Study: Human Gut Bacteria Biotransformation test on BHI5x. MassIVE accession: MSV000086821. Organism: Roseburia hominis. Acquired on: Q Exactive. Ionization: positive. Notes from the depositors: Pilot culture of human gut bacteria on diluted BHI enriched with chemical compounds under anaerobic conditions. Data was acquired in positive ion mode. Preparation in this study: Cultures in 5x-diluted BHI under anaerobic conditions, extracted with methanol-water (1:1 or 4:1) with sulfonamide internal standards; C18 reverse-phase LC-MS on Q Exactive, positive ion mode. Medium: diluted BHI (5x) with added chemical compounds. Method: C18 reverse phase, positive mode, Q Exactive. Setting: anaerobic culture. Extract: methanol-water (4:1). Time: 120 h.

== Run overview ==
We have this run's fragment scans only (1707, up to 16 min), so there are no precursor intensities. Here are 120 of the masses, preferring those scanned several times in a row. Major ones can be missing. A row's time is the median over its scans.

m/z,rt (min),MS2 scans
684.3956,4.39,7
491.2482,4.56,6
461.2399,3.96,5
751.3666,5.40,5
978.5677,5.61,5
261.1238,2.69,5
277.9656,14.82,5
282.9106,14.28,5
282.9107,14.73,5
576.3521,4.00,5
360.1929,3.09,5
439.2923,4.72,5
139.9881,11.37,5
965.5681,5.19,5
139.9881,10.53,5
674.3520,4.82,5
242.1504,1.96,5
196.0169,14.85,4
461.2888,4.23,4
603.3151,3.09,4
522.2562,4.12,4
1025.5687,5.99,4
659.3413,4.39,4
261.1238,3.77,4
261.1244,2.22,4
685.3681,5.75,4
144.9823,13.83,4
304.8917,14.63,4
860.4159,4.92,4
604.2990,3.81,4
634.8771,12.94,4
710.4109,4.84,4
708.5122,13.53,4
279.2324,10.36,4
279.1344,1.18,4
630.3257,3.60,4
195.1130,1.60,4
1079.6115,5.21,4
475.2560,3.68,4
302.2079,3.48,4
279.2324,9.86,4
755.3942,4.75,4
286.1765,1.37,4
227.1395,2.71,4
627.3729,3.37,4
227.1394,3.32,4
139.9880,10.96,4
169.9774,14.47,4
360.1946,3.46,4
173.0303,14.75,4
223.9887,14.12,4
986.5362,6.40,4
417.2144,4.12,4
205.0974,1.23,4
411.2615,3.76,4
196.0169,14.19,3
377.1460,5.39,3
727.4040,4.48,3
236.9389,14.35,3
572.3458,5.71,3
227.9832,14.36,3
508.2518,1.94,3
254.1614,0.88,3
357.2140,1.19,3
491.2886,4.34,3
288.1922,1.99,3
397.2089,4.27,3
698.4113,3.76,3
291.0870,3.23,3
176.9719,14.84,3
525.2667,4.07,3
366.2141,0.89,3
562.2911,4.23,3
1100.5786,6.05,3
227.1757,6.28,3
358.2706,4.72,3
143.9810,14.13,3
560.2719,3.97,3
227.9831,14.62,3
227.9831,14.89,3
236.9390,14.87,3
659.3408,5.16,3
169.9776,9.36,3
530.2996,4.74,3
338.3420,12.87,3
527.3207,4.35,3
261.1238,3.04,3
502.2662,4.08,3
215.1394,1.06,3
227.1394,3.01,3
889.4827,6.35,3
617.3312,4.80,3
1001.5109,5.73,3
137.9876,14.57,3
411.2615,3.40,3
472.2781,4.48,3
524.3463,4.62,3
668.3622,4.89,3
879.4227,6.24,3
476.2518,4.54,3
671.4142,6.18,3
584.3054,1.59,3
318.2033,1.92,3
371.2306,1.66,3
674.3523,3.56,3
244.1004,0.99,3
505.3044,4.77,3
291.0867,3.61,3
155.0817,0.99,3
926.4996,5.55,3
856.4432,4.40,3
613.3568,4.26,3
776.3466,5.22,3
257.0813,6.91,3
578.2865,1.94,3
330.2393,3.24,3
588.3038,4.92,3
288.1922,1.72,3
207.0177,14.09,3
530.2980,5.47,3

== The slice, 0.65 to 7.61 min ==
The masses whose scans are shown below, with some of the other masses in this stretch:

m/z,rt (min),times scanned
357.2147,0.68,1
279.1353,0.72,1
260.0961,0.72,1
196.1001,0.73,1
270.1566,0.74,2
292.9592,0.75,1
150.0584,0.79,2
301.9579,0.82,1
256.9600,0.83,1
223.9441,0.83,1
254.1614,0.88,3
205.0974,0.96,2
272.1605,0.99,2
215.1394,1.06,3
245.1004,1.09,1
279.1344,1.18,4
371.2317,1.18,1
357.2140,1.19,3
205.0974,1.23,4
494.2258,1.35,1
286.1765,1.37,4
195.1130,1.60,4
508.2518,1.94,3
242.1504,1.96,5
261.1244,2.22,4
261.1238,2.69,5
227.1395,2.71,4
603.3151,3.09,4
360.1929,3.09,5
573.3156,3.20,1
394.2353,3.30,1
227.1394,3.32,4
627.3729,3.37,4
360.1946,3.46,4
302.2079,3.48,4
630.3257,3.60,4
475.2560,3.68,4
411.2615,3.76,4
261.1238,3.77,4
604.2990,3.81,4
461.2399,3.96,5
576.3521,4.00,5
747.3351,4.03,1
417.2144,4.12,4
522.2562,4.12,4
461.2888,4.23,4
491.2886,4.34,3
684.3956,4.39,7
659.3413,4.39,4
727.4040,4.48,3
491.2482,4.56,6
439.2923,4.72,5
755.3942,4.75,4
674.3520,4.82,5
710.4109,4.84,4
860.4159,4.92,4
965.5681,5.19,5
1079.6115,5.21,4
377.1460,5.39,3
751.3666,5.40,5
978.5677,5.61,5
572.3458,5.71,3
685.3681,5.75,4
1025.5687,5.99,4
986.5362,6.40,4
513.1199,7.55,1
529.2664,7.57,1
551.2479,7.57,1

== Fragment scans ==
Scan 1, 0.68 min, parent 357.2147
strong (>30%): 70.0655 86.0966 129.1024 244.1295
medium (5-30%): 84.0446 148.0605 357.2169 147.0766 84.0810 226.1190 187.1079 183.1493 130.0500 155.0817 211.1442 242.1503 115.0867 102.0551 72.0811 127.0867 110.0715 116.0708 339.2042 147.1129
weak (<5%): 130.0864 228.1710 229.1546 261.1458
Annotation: Ion C16H29N4O5+, likely [M+H]+ of C16H28N4O5; structure open.
Annotated peaks:
  70.0655 C4H8N+
  72.0811 C4H10N+
  84.0446 C4H6NO+
  84.0810 C5H10N+
  86.0966 C5H12N+
  102.0551 C4H8NO2+
  110.0715 C5H8N3+
  115.0867 C5H11N2O+
  116.0708 C5H10NO2+
  127.0867 C6H11N2O+
  129.1024 C6H13N2O+
  130.0500 C5H8NO3+
  130.0864 C6H12NO2+
  147.0766 C5H11N2O3+
  147.1129 C6H15N2O2+
  148.0605 C5H10NO4+
  155.0817 C7H11N2O2+
  183.1493 C10H19N2O+
  187.1079 C8H15N2O3+
  211.1442 C11H19N2O2+
  226.1190 C10H16N3O3+
  228.1710 C11H22N3O2+
  229.1546 C11H21N2O3+
  242.1503 C11H20N3O3+
  244.1295 C10H18N3O4+
  261.1458 C11H21N2O5+ (C5H8N2 lost)
  339.2042 C16H27N4O4+ (H2O lost)
  357.2169 C16H29N4O5+ precursor
Candidates for C16H28N4O5 [M+H]+, with the chance of each:
  Leu-Pro-Gln, CC(C)CC(N)C(=O)N1CCCC1C(=O)NC(CCC(N)=O)C(=O)O 15%
  Ile-Pro-Gln, CCC(C)C(N)C(=O)N1CCCC1C(=O)NC(CCC(N)=O)C(=O)O 12%
  other 73%

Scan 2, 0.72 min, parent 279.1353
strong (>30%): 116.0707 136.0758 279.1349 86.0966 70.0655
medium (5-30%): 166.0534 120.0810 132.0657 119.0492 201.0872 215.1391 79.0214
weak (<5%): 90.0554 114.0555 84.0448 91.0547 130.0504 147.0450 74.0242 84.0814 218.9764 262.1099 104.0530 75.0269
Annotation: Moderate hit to tyrosyl-proline, NC(Cc1ccc(O)cc1)C(=O)N1CCCC1C(=O)O; C14H18N2O4 as [M+H]+. The formula is firmer than the structure. Class: Organic acids and derivatives > Carboxylic acids and derivatives.
Annotated peaks:
  70.0655 C4H8N+
  84.0448 C4H6NO+
  84.0814 C5H10N+
  86.0966 C5H12N+
  91.0547 C7H7+
  114.0555 C5H8NO2+
  116.0707 C5H10NO2+
  119.0492 C8H7O+
  120.0810 C8H10N+
  136.0758 C8H10NO+
  147.0450 C9H7O2+
  279.1349 C14H19N2O4+ precursor

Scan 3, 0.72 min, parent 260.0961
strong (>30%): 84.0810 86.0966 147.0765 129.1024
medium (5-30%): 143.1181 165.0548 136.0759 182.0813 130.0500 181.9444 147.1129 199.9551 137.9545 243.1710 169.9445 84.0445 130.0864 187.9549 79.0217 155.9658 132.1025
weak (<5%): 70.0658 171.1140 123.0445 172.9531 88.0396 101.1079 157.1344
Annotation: By mass alone: 136.0759 C8H10NO+, 132.1025 C6H14NO2+, 130.0864 C6H12NO2+, 130.0500 C5H8NO3+, 86.0966 C5H12N+, 84.0810 C5H10N+, 84.0445 C4H6NO+. Often a marker: 136.0759 (tyrosine immonium), 86.0966 (leucine or isoleucine immonium), 84.0810 (lysine or pipecolate immonium); isomers are possible.

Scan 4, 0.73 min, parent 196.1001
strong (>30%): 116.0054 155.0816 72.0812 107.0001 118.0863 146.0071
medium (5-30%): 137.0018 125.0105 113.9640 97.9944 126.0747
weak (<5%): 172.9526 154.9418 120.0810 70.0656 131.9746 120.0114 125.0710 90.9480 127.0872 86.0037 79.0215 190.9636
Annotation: By mass alone: 118.0863 C5H12NO2+, 72.0812 C4H10N+.

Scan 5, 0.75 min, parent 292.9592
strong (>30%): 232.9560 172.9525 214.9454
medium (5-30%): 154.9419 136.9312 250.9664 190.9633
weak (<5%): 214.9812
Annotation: Likely inorganic or metal-containing ion.

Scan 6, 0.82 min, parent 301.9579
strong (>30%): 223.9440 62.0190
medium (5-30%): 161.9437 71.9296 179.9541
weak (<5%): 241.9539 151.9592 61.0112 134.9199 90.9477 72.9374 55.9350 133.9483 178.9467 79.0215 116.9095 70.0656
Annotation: Likely inorganic or metal-containing ion.

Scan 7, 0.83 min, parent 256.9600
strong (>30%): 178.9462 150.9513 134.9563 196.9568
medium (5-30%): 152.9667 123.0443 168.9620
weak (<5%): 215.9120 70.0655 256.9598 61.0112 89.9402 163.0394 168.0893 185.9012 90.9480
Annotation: Likely inorganic or metal-containing ion.

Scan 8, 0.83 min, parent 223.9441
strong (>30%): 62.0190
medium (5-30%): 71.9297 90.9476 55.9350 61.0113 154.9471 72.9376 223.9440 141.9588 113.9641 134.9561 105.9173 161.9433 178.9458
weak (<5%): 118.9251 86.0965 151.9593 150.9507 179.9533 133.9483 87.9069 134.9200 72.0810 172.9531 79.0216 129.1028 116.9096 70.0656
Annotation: Likely inorganic or metal-containing ion.

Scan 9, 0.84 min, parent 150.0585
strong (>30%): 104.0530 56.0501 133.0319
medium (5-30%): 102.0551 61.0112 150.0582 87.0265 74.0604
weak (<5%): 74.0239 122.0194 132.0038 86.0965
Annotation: [M+H]+, C5H11NO2S, CSCCC(N)C(=O)O, Methionine [level 2]. (Organic acids and derivatives / Carboxylic acids and derivatives).
Annotated peaks:
  56.0501 C3H6N+ (C2H6O2S lost)
  61.0112 C2H5S+ (C3H7NO2 lost)
  74.0239 C2H4NO2+ (C3H8S lost)
  74.0604 C3H8NO+ (C2H4OS lost)
  87.0265 C4H7S+ (CH5NO2 lost)
  102.0551 C4H8NO2+ (CH4S lost)
  104.0530 C4H10NS+ (CH2O2 lost)
  133.0319 C5H9O2S+ (NH3 lost)
  150.0582 C5H12NO2S+ precursor

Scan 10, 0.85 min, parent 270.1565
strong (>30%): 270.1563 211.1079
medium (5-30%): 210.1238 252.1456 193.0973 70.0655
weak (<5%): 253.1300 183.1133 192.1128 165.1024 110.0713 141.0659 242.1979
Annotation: Ion C11H20N5O3+, likely [M+H]+ of C11H19N5O3; structure open. Class: Carboxylic acids and derivatives.
Annotated peaks:
  70.0655 C4H8N+
  183.1133 C9H15N2O2+ (C2H5N3O lost)
  193.0973 C10H13N2O2+ (CH7N3O lost)
  210.1238 C10H16N3O2+ (CH4N2O lost)
  211.1079 C10H15N2O3+ (CH5N3 lost)
  252.1456 C11H18N5O2+ (H2O lost)
  253.1300 C11H17N4O3+ (NH3 lost)
  270.1563 C11H20N5O3+ precursor

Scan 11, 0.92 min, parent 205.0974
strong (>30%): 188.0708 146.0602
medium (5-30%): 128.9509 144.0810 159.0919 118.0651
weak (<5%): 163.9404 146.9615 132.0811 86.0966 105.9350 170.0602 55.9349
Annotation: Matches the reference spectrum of Tryptophan. Formula C11H12N2O2, ion [M+H]+, structure NC(Cc1c[nH]c2ccccc12)C(=O)O. Could also be O=C(O)CNCc1c[nH]c2ccccc12.
Annotated peaks:
  118.0651 C8H8N+ (C3H5NO2 lost)
  132.0811 C9H10N+ (C2H3NO2 lost)
  144.0810 C10H10N+ (CH3NO2 lost)
  146.0602 C9H8NO+ (C2H5NO lost)
  159.0919 C10H11N2+ (CH2O2 lost)
  170.0602 C11H8NO+ (H2O + NH3 lost)
  188.0708 C11H10NO2+ (NH3 lost)

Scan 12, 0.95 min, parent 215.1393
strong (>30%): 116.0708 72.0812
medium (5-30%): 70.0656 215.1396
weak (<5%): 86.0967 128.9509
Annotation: [M+H]+, C10H18N2O3, CC(C)C(N)C(=O)N1CCCC1C(=O)O, Valylproline [level 2].
Annotated peaks:
  70.0656 C4H8N+ pyrrolinium (proline/pyrrolidine immonium)
  72.0812 C4H10N+ valine immonium
  86.0967 C5H12N+
  116.0708 C5H10NO2+ (piece *N1CCCC1C(=O)O)
  215.1396 C10H19N2O3+ precursor

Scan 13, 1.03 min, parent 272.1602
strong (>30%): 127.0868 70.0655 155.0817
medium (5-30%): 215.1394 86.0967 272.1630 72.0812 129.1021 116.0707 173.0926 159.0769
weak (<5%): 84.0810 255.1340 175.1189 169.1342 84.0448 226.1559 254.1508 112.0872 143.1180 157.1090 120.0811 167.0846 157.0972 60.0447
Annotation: [M+H]+ of C12H21N3O4; a weak lead is Gly-Pro-Val, CC(C)C(NC(=O)C1CCCN1C(=O)CN)C(=O)O or something close to it. Class: Polypeptides.
Annotated peaks:
  70.0655 C4H8N+
  72.0812 C4H10N+
  84.0810 C5H10N+
  86.0967 C5H12N+
  116.0707 C5H10NO2+
  127.0868 C6H11N2O+
  129.1021 C6H13N2O+
  155.0817 C7H11N2O2+
  159.0769 C6H11N2O3+
  173.0926 C7H13N2O3+ (C5H9NO lost)
  215.1394 C10H19N2O3+ (C2H3NO lost)
  255.1340 C12H19N2O4+ (NH3 lost)
  272.1630 C12H22N3O4+ precursor

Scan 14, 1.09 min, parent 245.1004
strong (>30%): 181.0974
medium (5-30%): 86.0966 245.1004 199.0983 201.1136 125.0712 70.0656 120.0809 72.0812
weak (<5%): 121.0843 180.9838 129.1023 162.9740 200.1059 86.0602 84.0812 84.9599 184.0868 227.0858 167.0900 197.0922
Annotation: By mass alone: 125.0712 C6H9N2O+, 120.0809 C8H10N+, 86.0966 C5H12N+, 72.0812 C4H10N+, 70.0656 C4H8N+. Often a marker: 86.0966 (leucine or isoleucine immonium); isomers are possible.

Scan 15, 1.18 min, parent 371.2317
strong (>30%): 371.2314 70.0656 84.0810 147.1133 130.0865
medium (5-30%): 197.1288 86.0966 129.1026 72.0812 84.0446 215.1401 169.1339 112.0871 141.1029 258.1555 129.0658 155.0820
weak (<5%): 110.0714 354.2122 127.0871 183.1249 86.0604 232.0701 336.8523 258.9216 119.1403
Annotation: By mass alone: 169.1339 C9H17N2O+, 155.0820 C7H11N2O2+, 147.1133 C6H15N2O2+, 141.1029 C7H13N2O+, 130.0865 C6H12NO2+, 129.1026 C6H13N2O+, 129.0658 C5H9N2O2+, 127.0871 C6H11N2O+, 112.0871 C5H10N3+, 110.0714 C5H8N3+, 86.0966 C5H12N+, 86.0604 C4H8NO+, 84.0810 C5H10N+, 84.0446 C4H6NO+, 72.0812 C4H10N+, 70.0656 C4H8N+. Often a marker: 86.0966 (leucine or isoleucine immonium), 84.0810 (lysine or pipecolate immonium), 84.0446 (glutamate or glutamine fragment); isomers are possible.

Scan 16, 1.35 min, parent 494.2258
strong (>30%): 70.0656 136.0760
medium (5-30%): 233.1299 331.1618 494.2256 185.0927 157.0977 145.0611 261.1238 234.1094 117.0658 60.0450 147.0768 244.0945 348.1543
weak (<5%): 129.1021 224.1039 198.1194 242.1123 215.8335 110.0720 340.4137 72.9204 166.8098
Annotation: Likely CC(NC(=O)CNC(=O)C(CO)NC(=O)C1CCCN1C(=O)C(N)Cc1ccc(O)cc1)C(=O)O or a close isomer (C22H31N5O8, [M+H]+). Class: Polypeptides.
Annotated peaks:
  60.0450 C2H6NO+
  70.0656 C4H8N+
  117.0658 C4H9N2O2+
  129.1021 C6H13N2O+
  136.0760 C8H10NO+
  145.0611 C5H9N2O3+
  147.0768 C5H11N2O3+
  157.0977 C7H13N2O2+
  185.0927 C8H13N2O3+
  224.1039 C10H14N3O3+
  234.1094 C8H16N3O5+
  261.1238 C14H17N2O3+
  331.1618 C13H23N4O6+
  494.2256 C22H32N5O8+ precursor

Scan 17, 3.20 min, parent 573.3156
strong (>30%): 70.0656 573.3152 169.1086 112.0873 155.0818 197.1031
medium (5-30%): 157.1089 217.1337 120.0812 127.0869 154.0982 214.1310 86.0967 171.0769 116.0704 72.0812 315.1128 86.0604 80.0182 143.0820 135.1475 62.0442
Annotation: [M+H]+ of C27H40N8O6; a weak lead is NC(N)=NCCCC(N)C(=O)NCC(=O)N1CCCC1C(=O)NC(Cc1ccccc1)C(=O)N1CCCC1C(=O)O or something close to it.
Annotated peaks:
  70.0656 C4H8N+
  72.0812 C4H10N+
  86.0604 C4H8NO+
  86.0967 C5H12N+
  112.0873 C5H10N3+
  116.0704 C5H10NO2+
  120.0812 C8H10N+
  127.0869 C6H11N2O+
  143.0820 C6H11N2O2+
  154.0982 C7H12N3O+
  155.0818 C7H11N2O2+
  157.1089 C6H13N4O+
  169.1086 C7H13N4O+
  171.0769 C7H11N2O3+
  214.1310 C8H16N5O2+
  217.1337 C13H17N2O+
  315.1128 C20H15N2O2+
  573.3152 C27H41N8O6+ precursor
Candidates for C27H40N8O6 [M+H]+, with the chance of each:
  NC(N)=NCCCC(N)C(=O)NCC(=O)N1CCCC1C(=O)NC(Cc1ccccc1)C(=O)N1CCCC1C(=O)O 42%
  other 58%

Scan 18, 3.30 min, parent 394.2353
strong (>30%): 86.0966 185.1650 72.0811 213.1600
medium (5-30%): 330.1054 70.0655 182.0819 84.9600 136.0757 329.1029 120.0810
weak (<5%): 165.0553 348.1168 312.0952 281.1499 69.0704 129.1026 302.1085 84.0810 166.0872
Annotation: [M+H]+ of C20H31N3O5; a weak lead is Leu-Val-Tyr, CC(C)CC(N)C(=O)NC(C(=O)NC(Cc1ccc(O)cc1)C(=O)O)C(C)C or something close to it. Class: Polypeptides.
Annotated peaks:
  70.0655 C4H8N+
  72.0811 C4H10N+
  86.0966 C5H12N+
  120.0810 C8H10N+
  136.0757 C8H10NO+
  165.0553 C9H9O3+
  182.0819 C9H12NO3+
  185.1650 C10H21N2O+
  213.1600 C11H21N2O2+
Candidates for C20H31N3O5 [M+H]+, with the chance of each:
  Leu-Val-Tyr, CC(C)CC(N)C(=O)NC(C(=O)NC(Cc1ccc(O)cc1)C(=O)O)C(C)C 41%
  Ile-Val-Tyr, CCC(C)C(N)C(=O)NC(C(=O)NC(Cc1ccc(O)cc1)C(=O)O)C(C)C 12%
  other 47%

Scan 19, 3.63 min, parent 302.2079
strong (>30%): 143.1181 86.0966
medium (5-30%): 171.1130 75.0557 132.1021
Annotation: Ion C14H28N3O4+, likely [M+H]+ of C14H27N3O4; structure open.
Annotated peaks:
  75.0557 C2H7N2O+
  86.0966 C5H12N+
  132.1021 C6H14NO2+
  143.1181 C7H15N2O+
  171.1130 C8H15N2O2+
Candidates for C14H27N3O4 [M+H]+, with the chance of each:
  Gly-Ile-Ile, CCC(C)C(NC(=O)C(NC(=O)CN)C(C)CC)C(=O)O 17%
  Gly-Leu-Ile, CCC(C)C(NC(=O)C(CC(C)C)NC(=O)CN)C(=O)O 5%
  Gly-Ile-Leu, CCC(C)C(NC(=O)CN)C(=O)NC(CC(C)C)C(=O)O 4%
  other 74%

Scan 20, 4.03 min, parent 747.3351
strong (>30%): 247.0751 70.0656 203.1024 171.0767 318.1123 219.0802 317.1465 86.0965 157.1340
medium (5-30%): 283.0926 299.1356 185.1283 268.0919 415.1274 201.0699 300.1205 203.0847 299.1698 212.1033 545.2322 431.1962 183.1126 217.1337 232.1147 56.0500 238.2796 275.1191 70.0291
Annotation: By mass alone: 171.0767 C7H11N2O3+, 157.1340 C8H17N2O+, 86.0965 C5H12N+, 70.0656 C4H8N+, 70.0291 C3H4NO+, 56.0500 C3H6N+. Often a marker: 86.0965 (leucine or isoleucine immonium), 70.0656 (proline immonium); isomers are possible.

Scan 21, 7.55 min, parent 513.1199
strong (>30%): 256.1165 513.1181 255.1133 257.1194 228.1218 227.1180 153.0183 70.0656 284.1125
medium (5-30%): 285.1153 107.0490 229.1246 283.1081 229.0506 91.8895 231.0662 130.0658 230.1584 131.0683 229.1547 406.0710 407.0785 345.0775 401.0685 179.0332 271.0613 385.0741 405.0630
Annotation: By mass alone: 130.0658 C9H8N+, 107.0490 C7H7O+, 70.0656 C4H8N+. Often a marker: 70.0656 (proline immonium); isomers are possible.

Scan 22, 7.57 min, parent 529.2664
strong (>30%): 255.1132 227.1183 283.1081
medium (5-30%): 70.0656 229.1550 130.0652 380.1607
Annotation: Ion C27H37N4O7+, likely [M+H]+ of C27H36N4O7; structure open. This ion alone may not settle the call.
Annotated peaks:
  70.0656 C4H8N+
  130.0652 C9H8N+
  227.1183 C14H15N2O+
  229.1550 C11H21N2O3+
  255.1132 C15H15N2O2+
  283.1081 C16H15N2O3+
  380.1607 C21H22N3O4+

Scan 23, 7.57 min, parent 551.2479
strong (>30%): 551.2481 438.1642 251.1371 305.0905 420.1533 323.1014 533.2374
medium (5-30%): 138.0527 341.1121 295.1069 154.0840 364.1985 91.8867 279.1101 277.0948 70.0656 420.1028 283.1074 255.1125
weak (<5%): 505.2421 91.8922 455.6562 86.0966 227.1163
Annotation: Comes out with scan 22, and together they fit one molecule, C27H36N4O7, as [M+H]+ there and [M+Na]+ here. So this ion is probably C27H36N4NaO7+.
Annotated peaks:
  70.0656 C4H8N+
  86.0966 C5H12N+
  138.0527 C5H9NNaO2+
  154.0840 C6H13NNaO2+
  227.1163 C12H16N2NaO+
  251.1371 C11H20N2NaO3+
  255.1125 C15H15N2O2+
  277.0948 C15H14N2NaO2+
  283.1074 C16H15N2O3+
  305.0905 C16H14N2NaO3+
  323.1014 C16H16N2NaO4+
  341.1121 C16H18N2NaO5+
  364.1985 C17H29N2NaO5+•
  420.1533 C21H23N3NaO5+
  438.1642 C21H25N3NaO6+
  505.2421 C26H34N4NaO5+ (CH2O2 lost)
  533.2374 C27H34N4NaO6+ (H2O lost)
  551.2481 C27H36N4NaO7+ precursor

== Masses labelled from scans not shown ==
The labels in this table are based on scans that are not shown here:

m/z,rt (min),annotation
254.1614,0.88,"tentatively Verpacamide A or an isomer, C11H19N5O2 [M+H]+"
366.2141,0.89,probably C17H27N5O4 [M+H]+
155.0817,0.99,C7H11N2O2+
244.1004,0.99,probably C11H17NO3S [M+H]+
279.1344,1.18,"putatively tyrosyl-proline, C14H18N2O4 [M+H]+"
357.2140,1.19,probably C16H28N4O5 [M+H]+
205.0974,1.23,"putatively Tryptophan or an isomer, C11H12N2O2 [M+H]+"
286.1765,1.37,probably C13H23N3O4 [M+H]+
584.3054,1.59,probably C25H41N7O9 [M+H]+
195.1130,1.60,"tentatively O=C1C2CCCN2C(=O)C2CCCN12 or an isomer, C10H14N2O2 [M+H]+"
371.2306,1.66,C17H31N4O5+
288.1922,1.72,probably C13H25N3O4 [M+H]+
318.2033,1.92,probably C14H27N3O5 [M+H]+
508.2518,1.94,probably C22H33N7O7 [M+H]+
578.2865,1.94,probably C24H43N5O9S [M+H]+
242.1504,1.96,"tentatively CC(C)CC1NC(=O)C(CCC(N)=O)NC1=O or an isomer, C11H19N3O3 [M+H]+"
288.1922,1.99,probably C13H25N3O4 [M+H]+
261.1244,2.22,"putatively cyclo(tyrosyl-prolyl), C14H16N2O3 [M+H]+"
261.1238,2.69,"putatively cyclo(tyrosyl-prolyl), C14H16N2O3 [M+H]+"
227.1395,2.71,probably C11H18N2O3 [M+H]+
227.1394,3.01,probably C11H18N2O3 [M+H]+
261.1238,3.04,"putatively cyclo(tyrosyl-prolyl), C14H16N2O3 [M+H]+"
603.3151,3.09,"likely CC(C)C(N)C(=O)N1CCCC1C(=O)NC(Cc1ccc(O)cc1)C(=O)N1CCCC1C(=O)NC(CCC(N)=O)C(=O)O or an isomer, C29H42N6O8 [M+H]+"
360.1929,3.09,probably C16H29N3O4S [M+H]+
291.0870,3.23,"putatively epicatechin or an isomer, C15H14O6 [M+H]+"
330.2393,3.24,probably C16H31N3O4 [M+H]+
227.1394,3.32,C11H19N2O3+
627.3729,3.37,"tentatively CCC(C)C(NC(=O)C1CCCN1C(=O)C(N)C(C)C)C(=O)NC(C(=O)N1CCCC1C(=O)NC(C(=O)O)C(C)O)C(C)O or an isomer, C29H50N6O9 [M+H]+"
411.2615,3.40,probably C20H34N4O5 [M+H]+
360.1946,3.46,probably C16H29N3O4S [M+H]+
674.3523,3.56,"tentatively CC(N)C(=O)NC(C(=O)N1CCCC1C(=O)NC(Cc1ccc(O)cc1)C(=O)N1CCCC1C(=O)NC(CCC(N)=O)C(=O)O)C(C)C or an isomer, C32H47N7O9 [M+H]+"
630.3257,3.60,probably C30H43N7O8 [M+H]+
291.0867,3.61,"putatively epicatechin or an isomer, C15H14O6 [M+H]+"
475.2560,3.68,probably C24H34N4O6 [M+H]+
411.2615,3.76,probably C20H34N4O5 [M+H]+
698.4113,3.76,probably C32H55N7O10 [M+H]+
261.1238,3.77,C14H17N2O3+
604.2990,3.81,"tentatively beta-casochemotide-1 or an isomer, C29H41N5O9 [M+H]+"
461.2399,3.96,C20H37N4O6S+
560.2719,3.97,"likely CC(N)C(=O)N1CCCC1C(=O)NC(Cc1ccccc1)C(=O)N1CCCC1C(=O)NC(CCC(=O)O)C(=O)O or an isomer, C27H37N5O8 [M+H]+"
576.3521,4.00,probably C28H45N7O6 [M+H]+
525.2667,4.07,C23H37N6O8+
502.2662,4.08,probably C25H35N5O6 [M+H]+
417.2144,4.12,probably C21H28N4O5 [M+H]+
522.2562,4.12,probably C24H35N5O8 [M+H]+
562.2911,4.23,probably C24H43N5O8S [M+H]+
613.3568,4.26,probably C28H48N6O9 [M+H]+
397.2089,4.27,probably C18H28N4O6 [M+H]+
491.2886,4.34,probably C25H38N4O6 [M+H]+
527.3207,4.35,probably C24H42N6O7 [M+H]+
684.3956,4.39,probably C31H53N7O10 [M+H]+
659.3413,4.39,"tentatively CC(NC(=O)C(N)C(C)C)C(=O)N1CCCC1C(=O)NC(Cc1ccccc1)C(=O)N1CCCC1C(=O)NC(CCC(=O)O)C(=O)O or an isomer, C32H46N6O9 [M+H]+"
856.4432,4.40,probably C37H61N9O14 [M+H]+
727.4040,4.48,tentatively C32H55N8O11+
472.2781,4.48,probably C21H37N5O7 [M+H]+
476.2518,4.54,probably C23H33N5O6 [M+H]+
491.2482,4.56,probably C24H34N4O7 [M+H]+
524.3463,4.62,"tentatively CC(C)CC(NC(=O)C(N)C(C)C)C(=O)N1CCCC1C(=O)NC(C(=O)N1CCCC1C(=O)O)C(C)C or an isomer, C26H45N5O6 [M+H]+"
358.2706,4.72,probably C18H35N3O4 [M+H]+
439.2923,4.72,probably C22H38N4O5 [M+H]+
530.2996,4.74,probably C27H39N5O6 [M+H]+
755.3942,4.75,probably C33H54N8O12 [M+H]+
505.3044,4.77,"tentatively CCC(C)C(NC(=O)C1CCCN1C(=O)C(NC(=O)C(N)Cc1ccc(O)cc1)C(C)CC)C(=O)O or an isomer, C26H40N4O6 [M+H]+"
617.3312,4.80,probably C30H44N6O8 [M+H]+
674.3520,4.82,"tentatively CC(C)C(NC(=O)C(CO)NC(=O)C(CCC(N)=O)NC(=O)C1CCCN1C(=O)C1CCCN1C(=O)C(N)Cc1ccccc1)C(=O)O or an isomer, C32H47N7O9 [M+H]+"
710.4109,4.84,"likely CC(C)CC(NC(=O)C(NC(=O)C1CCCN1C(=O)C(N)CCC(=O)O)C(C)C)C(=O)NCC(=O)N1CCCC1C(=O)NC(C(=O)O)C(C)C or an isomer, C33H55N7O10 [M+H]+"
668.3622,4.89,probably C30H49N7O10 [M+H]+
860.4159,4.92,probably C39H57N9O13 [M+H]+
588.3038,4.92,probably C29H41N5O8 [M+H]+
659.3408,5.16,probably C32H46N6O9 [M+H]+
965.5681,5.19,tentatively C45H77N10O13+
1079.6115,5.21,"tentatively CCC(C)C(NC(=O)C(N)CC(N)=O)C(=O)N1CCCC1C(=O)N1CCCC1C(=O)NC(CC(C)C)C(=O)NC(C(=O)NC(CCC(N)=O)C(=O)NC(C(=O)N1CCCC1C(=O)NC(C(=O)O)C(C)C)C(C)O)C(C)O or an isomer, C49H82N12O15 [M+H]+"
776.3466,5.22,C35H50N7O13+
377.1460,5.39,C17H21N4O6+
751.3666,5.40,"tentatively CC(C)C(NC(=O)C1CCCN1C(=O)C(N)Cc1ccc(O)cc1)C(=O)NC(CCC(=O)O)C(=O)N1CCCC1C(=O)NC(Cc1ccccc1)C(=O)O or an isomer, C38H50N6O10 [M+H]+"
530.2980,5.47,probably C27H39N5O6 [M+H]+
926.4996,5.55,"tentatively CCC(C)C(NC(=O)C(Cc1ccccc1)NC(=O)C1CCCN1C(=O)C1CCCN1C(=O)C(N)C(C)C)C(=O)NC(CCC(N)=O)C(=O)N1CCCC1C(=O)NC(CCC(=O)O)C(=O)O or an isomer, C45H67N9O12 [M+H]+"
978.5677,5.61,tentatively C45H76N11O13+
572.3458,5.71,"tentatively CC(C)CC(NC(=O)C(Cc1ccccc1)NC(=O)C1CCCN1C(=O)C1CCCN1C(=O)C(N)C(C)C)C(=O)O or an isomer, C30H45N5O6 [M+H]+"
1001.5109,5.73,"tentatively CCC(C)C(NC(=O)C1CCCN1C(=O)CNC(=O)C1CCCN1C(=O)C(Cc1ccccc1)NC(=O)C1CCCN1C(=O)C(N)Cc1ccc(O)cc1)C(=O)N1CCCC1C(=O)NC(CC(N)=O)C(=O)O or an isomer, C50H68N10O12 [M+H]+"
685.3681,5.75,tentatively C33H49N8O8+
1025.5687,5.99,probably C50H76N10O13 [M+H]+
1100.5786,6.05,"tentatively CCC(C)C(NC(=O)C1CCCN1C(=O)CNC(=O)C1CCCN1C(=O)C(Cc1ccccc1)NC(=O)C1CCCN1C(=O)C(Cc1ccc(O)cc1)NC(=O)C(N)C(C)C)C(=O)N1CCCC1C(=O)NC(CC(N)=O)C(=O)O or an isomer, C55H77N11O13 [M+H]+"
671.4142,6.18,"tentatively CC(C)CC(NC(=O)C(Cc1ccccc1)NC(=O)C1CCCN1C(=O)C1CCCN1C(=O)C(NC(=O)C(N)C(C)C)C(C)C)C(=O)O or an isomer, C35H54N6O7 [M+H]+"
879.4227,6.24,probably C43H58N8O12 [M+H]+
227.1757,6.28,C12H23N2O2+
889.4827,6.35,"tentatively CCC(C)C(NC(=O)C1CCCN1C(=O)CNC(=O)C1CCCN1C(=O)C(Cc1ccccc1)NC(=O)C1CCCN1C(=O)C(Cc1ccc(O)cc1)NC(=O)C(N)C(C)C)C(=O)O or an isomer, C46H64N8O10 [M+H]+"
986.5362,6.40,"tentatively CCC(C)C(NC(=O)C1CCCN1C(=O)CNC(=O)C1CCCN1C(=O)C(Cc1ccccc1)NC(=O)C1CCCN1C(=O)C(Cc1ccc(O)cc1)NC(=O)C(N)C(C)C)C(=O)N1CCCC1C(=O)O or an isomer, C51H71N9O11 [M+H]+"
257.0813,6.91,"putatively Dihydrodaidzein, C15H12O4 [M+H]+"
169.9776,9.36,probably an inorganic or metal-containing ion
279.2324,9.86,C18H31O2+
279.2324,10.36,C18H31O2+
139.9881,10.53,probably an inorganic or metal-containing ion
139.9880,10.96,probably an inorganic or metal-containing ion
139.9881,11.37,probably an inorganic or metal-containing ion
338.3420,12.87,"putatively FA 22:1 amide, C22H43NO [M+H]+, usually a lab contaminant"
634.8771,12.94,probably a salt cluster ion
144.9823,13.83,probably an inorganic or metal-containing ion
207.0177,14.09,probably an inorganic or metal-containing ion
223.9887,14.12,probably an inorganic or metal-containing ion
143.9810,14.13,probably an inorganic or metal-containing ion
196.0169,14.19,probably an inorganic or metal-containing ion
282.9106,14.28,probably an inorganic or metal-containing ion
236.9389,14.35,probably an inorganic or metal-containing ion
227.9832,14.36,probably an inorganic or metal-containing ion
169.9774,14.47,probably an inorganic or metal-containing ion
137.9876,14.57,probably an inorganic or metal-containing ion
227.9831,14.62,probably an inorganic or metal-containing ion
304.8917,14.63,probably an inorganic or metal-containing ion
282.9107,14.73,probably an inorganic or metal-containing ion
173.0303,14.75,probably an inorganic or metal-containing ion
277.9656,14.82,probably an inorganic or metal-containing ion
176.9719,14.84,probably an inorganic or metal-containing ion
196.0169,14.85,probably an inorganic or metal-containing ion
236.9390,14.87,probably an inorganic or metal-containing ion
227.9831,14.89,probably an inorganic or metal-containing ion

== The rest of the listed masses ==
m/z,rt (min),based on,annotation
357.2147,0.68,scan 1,probably C16H28N4O5 [M+H]+
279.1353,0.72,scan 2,"tentatively tyrosyl-proline or an isomer, C14H18N2O4 [M+H]+"
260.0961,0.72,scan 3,unknown
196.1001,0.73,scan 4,unknown
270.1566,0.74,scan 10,probably C11H19N5O3 [M+H]+
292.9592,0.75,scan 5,probably an inorganic or metal-containing ion
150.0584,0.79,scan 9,"putatively Methionine, C5H11NO2S [M+H]+"
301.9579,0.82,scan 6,probably an inorganic or metal-containing ion
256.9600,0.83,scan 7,probably an inorganic or metal-containing ion
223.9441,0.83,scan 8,probably an inorganic or metal-containing ion
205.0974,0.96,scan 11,"putatively Tryptophan or an isomer, C11H12N2O2 [M+H]+"
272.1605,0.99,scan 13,"tentatively Gly-Pro-Val or an isomer, C12H21N3O4 [M+H]+"
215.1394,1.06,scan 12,"putatively Valylproline, C10H18N2O3 [M+H]+"
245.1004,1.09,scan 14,unknown
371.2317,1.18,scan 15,unknown
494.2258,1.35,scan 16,"likely CC(NC(=O)CNC(=O)C(CO)NC(=O)C1CCCN1C(=O)C(N)Cc1ccc(O)cc1)C(=O)O or an isomer, C22H31N5O8 [M+H]+"
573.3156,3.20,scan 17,"tentatively NC(N)=NCCCC(N)C(=O)NCC(=O)N1CCCC1C(=O)NC(Cc1ccccc1)C(=O)N1CCCC1C(=O)O or an isomer, C27H40N8O6 [M+H]+"
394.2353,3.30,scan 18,"tentatively Leu-Val-Tyr or an isomer, C20H31N3O5 [M+H]+"
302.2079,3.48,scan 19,probably C14H27N3O4 [M+H]+
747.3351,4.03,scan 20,unknown
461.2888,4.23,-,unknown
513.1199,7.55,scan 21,unknown
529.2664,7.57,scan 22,probably C27H36N4O7 [M+H]+
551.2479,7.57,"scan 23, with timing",probably [M+Na]+ of the molecule that gives 529.2664 (C27H36N4O7)
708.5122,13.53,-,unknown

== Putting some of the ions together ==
- At 7.57 min, 2 masses probably come from one molecule, C27H36N4O7: 529.2664 [M+H]+ and 551.2479 [M+Na]+.